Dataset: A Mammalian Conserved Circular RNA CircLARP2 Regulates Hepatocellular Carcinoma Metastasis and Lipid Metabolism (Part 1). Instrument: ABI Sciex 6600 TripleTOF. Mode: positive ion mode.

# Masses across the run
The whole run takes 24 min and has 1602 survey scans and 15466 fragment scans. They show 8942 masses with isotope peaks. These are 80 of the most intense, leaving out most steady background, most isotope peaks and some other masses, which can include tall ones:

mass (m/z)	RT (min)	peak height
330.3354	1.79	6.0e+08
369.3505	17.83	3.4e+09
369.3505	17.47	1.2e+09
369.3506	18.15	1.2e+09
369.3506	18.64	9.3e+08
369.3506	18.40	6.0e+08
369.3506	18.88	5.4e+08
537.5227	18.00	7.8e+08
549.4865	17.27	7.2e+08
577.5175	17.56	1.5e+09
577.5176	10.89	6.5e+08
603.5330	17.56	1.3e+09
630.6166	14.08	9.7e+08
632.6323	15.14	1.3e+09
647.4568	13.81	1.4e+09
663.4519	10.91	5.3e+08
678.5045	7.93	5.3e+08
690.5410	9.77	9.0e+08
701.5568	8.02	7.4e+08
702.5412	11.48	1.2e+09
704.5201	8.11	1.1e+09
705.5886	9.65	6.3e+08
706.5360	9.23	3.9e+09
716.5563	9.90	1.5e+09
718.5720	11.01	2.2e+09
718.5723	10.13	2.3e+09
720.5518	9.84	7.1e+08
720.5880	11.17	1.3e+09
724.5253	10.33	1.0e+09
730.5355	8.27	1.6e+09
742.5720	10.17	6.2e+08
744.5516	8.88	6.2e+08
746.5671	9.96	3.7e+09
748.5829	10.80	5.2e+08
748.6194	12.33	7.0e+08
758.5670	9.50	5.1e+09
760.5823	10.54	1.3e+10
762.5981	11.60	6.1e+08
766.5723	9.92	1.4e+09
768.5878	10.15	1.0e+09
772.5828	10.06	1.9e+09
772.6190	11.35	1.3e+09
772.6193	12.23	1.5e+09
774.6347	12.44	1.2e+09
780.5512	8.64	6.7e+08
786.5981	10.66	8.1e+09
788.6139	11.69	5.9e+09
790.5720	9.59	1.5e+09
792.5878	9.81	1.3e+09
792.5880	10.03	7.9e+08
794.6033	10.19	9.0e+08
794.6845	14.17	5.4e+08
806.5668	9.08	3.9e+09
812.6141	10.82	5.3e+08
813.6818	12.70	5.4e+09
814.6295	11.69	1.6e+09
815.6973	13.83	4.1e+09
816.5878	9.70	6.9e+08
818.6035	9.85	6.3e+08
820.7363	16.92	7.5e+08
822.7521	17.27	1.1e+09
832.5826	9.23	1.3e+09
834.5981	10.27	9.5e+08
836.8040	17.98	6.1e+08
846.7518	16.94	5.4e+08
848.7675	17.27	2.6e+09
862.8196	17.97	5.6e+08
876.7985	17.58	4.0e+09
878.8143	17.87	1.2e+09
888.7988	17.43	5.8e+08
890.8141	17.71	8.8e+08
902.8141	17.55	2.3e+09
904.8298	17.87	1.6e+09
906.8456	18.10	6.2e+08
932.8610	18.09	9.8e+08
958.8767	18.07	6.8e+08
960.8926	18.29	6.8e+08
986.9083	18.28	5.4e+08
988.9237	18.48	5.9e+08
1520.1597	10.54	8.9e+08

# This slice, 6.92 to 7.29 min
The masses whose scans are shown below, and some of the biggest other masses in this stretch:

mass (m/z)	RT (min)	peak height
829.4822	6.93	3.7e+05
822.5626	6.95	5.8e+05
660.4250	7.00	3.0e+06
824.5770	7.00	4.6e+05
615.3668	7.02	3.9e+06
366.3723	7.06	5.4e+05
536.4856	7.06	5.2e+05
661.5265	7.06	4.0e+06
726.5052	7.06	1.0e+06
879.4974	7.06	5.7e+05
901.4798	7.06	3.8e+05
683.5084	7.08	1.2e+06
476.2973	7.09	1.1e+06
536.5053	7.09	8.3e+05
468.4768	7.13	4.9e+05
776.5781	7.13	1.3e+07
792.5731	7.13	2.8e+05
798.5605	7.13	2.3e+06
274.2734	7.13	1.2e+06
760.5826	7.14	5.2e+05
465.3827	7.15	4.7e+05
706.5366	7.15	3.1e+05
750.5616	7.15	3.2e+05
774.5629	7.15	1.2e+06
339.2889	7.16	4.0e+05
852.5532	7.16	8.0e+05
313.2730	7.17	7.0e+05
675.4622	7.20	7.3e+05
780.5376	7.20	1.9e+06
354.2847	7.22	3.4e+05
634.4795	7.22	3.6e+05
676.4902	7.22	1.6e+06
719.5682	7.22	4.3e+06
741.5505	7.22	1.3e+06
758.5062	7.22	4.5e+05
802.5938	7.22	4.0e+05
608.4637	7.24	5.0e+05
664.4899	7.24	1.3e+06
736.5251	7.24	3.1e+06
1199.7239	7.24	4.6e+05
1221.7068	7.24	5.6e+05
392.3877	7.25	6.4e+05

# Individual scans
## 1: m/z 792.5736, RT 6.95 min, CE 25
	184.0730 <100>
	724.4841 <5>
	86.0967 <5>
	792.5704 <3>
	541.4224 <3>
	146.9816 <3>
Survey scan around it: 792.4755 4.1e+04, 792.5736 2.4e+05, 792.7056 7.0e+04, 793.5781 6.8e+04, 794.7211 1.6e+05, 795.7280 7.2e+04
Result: Tentative composition C42H83NO10P+. (p = 0.50).
Assigned peaks:
- 86.0967 C5H12N+
- 184.0730 C5H15NO4P+
- 792.5704 C42H83NO10P+ (precursor)

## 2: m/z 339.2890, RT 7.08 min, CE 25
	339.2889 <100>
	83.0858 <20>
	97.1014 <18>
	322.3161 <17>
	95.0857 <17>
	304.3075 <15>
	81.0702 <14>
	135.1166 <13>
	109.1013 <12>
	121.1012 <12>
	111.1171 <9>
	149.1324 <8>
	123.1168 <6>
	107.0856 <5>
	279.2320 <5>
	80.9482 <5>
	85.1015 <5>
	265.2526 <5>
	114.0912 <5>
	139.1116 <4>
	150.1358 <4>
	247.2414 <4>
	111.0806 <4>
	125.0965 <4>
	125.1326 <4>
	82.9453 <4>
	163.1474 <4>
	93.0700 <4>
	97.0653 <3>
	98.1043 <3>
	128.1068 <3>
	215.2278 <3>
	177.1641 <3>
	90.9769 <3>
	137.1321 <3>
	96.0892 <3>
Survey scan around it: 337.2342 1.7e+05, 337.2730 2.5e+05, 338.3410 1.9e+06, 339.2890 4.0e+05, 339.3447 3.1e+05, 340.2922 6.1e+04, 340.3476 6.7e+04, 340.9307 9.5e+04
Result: [M+H-H2O]+ of MG 18:1, C21H40O4. (p = 0.92).
Assigned peaks:
- 81.0702 C6H9+
- 83.0858 C6H11+
- 85.1015 C6H13+
- 93.0700 C7H9+
- 95.0857 C7H11+
- 97.0653 C6H9O+
- 97.1014 C7H13+
- 107.0856 C8H11+
- 109.1013 C8H13+
- 111.0806 C7H11O+
- 111.1171 C8H15+
- 121.1012 C9H13+
- 123.1168 C9H15+
- 125.0965 C8H13O+
- 125.1326 C9H17+
- 135.1166 C10H15+
- 137.1321 C10H17+
- 139.1116 C9H15O+
- 149.1324 C11H17+
- 163.1474 C12H19+
- 177.1641 C13H21+
- 247.2414 C18H31+
- 265.2526 C18H33O+
- 279.2320 C18H31O2+
- 339.2889 C21H39O3+ (precursor)

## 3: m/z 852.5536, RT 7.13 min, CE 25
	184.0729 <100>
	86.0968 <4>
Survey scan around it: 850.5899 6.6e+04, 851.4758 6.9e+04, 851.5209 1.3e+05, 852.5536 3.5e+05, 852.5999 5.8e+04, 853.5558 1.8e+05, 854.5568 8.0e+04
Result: phosphatidylcholine; PC 42:11; C50H78NO8P; [M+H]+.
Assigned peaks:
- 86.0968 C5H12N+
- 184.0729 C5H15NO4P+

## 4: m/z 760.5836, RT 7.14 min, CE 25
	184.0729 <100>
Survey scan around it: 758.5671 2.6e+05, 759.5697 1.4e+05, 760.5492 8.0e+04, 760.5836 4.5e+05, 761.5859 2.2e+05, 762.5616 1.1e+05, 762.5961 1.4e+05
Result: Likely formula C42H82NO8P ([M+H]+, ion C42H83NO8P+). (p = 0.94).
Assigned peaks:
- 184.0729 C5H15NO4P+

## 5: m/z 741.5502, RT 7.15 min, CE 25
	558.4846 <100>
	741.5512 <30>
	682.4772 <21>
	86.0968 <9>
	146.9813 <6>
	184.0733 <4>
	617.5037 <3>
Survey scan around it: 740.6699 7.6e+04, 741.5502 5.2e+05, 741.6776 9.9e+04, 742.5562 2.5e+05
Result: Likely formula C39H79N2O7P ([M+Na]+, ion C39H79N2NaO7P+). (p = 0.97).
Assigned peaks:
- 86.0968 C5H12N+
- 146.9813 C2H5NaO4P+
- 558.4846 C34H65NNaO3+
- 682.4772 C36H70NNaO7P+
- 741.5512 C39H79N2NaO7P+ (precursor)

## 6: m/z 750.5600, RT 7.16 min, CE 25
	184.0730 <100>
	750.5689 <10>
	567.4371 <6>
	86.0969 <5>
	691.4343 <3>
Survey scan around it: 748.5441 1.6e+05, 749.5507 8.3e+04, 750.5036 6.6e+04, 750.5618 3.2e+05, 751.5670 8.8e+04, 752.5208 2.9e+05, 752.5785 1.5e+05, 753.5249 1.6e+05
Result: Likely formula C40H80NO9P ([M+H]+, ion C40H81NO9P+). (p = 0.79).
Assigned peaks:
- 86.0969 C5H12N+
- 184.0730 C5H15NO4P+
- 567.4371 C30H64O7P+
- 750.5689 C40H81NO9P+ (precursor)

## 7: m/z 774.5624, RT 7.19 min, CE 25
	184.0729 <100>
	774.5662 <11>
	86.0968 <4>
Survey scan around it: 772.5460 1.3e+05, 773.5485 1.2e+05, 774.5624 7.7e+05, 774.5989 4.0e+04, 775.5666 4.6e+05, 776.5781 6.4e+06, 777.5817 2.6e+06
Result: Probably PC 34:2;O, C42H80NO9P, as [M+H]+. (p = 0.85).
Assigned peaks:
- 184.0729 C5H15NO4P+
- 774.5662 C42H81NO9P+ (precursor)

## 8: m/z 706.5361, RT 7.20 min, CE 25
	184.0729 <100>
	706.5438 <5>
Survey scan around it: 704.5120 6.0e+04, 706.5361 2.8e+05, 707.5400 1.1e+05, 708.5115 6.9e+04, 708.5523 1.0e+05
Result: Fragments are those of a phosphatidylcholine. Mass fits PC 30:0, C38H76NO8P, as [M+H]+. Only the total of carbons and double bonds is known.
Assigned peaks:
- 184.0729 C5H15NO4P+
- 706.5438 C38H77NO8P+ (precursor)

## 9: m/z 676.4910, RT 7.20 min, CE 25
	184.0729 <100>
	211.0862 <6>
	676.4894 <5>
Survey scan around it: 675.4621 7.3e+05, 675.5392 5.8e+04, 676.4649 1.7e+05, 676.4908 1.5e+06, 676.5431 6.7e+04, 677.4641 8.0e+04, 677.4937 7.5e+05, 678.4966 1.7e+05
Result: Lipid: PC 28:1 (C36H70NO8P, [M+H]+).
Assigned peaks:
- 184.0729 C5H15NO4P+
- 676.4894 C36H71NO8P+ (precursor)

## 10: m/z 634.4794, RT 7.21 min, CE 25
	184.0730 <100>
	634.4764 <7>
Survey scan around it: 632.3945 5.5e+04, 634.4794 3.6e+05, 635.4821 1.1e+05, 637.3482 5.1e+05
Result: Likely formula C34H68NO7P ([M+H]+, ion C34H69NO7P+). (p = 0.93).
Assigned peaks:
- 184.0730 C5H15NO4P+
- 634.4764 C34H69NO7P+ (precursor)

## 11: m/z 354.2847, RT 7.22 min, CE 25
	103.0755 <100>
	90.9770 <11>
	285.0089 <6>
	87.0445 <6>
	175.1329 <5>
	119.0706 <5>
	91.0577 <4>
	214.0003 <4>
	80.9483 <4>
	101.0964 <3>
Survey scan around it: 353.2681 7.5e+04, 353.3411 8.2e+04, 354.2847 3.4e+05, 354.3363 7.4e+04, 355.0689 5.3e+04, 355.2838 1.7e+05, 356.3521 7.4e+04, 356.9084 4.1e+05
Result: Tentative composition C17H40NO6+. (p = 0.67).
Assigned peaks:
- 87.0445 C4H7O2+
- 103.0755 C5H11O2+
- 119.0706 C5H11O3+
- 175.1329 C9H19O3+
Candidates for C17H36O6 [M+NH4]+, with the chance of each:
- CCCCOCCOCCOCOCCOCCOCCCC 0.34
- other 0.66

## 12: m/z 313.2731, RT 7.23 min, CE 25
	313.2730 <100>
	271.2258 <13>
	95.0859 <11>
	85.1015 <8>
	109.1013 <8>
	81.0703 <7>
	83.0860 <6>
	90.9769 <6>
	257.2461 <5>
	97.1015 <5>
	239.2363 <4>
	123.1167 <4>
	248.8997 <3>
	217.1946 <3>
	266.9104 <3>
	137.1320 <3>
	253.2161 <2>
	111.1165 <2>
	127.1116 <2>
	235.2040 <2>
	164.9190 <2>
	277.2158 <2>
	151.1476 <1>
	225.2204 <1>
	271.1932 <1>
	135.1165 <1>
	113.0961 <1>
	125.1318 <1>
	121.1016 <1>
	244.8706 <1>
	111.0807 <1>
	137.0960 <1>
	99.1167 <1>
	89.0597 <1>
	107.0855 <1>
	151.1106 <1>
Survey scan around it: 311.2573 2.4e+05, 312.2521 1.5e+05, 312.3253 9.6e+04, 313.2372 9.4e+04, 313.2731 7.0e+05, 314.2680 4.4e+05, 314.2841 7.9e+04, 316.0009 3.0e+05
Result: Composition C19H37O3+; not identified further. (p = 1.00).
Assigned peaks:
- 81.0703 C6H9+
- 83.0860 C6H11+
- 85.1015 C6H13+
- 95.0859 C7H11+
- 97.1015 C7H13+
- 99.1167 C7H15+
- 107.0855 C8H11+
- 109.1013 C8H13+
- 111.0807 C7H11O+
- 111.1165 C8H15+
- 113.0961 C7H13O+
- 121.1016 C9H13+
- 123.1167 C9H15+
- 125.1318 C9H17+
- 127.1116 C8H15O+
- 135.1165 C10H15+
- 137.0960 C9H13O+
- 137.1320 C10H17+
- 151.1476 C11H19+
- 217.1946 C16H25+
- 239.2363 C16H31O+
- 253.2161 C16H29O2+
- 313.2730 C19H37O3+ (precursor)

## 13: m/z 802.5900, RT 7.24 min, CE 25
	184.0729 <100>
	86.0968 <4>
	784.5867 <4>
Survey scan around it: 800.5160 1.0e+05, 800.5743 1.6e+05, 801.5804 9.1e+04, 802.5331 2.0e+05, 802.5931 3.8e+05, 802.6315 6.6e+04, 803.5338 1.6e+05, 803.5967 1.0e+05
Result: [M+H]+ of PC 36:2;O, C44H84NO9P. (p = 0.93).
Assigned peaks:
- 86.0968 C5H12N+
- 184.0729 C5H15NO4P+

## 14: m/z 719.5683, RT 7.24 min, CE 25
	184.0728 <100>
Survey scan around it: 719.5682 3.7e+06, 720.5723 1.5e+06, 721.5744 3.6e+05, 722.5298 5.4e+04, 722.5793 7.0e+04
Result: Likely formula C39H79N2O7P ([M+H]+, ion C39H80N2O7P+). (p = 0.91).
Assigned peaks:
- 184.0728 C5H15NO4P+

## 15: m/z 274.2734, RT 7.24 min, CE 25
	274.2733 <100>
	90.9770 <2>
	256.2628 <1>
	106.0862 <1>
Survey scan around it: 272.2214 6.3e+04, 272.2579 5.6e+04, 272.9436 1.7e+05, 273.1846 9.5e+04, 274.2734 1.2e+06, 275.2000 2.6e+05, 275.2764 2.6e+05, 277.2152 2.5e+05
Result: Composition C16H36NO2+; not identified further. (p = 0.99).
Assigned peaks:
- 106.0862 C4H12NO2+
- 256.2628 C16H34NO+
- 274.2733 C16H36NO2+ (precursor)

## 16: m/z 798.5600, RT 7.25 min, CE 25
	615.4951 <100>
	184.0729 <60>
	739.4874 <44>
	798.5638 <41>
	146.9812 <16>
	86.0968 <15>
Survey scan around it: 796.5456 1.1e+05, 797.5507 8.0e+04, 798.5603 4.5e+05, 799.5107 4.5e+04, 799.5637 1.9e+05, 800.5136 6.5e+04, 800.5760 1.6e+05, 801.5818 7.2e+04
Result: Likely formula C42H82NO9P ([M+Na]+, ion C42H82NNaO9P+). (p = 0.72).
Assigned peaks:
- 86.0968 C5H12N+
- 146.9812 C2H5NaO4P+
- 615.4951 C37H68NaO5+
- 739.4874 C39H73NaO9P+
- 798.5638 C42H82NNaO9P+ (precursor)

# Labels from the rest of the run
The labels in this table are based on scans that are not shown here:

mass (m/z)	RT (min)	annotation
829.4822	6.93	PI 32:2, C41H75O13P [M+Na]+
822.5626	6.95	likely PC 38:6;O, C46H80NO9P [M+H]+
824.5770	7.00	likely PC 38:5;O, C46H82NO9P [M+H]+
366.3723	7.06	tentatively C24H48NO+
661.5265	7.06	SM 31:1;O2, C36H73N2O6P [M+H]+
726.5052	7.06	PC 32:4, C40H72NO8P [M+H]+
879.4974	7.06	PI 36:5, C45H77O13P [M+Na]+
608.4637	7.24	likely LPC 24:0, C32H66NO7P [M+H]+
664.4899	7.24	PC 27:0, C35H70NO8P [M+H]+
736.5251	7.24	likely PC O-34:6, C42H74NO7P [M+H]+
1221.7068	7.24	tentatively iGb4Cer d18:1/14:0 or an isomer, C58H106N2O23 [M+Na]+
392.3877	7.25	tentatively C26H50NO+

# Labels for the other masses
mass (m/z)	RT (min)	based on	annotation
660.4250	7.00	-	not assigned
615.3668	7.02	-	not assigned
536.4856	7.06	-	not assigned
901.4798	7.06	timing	probably [M+2Na-H]+ of the molecule that gives 879.4974 (PI 36:5)
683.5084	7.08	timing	probably [M+Na]+ of the molecule that gives 661.5265 (SM 31:1;O2)
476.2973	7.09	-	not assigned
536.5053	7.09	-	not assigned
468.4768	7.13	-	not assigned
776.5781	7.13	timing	probably [M+H]+ of the molecule that gives 798.5605 (C42H82NO9P)
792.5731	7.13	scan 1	tentatively C42H83NO10P+
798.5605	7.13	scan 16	probably C42H82NO9P [M+Na]+
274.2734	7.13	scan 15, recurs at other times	C16H36NO2+ (perhaps background, or a peak's tail)
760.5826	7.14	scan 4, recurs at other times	probably C42H82NO8P [M+H]+ (perhaps background, or a peak's tail)
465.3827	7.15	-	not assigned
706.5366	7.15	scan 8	PC 30:0, C38H76NO8P [M+H]+
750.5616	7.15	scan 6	probably C40H80NO9P [M+H]+
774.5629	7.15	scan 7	likely PC 34:2;O, C42H80NO9P [M+H]+
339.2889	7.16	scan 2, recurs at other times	MG 18:1, C21H40O4 [M+H-H2O]+ (perhaps background, or a peak's tail)
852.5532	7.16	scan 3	PC 42:11, C50H78NO8P [M+H]+
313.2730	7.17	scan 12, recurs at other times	C19H37O3+ (perhaps background, or a peak's tail)
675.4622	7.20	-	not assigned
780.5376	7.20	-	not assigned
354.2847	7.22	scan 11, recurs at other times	tentatively C17H40NO6+ (perhaps background, or a peak's tail)
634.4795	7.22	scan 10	probably C34H68NO7P [M+H]+
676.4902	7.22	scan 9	PC 28:1, C36H70NO8P [M+H]+
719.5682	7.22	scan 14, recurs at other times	probably C39H79N2O7P [M+H]+ (perhaps background, or a peak's tail)
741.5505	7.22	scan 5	probably C39H79N2O7P [M+Na]+
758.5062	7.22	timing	probably [M+Na]+ of the molecule that gives 736.5251 (likely PC O-34:6)
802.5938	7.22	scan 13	PC 36:2;O, C44H84NO9P [M+H]+
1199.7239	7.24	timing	probably [M+H]+ of the molecule that gives 1221.7068 (tentatively iGb4Cer d18:1/14:0 or an isomer)

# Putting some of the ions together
- At 7.06 min, 2 masses probably come from one molecule, SM 31:1;O2 (C36H73N2O6P): 661.5265 [M+H]+ and 683.5084 [M+Na]+.
- At 7.06 min, 2 masses probably come from one molecule, PI 36:5 (C45H77O13P): 879.4974 [M+Na]+ and 901.4798 [M+2Na-H]+.
- At 7.13 min, 2 masses probably come from one molecule, C42H82NO9P: 798.5605 [M+Na]+ and 776.5781 [M+H]+.
- At 7.24 min, 2 masses probably come from one molecule, likely PC O-34:6 (C42H74NO7P): 736.5251 [M+H]+ and 758.5062 [M+Na]+.
- At 7.24 min, 2 masses probably come from one molecule, tentatively iGb4Cer d18:1/14:0 or an isomer (C58H106N2O23): 1221.7068 [M+Na]+ and 1199.7239 [M+H]+.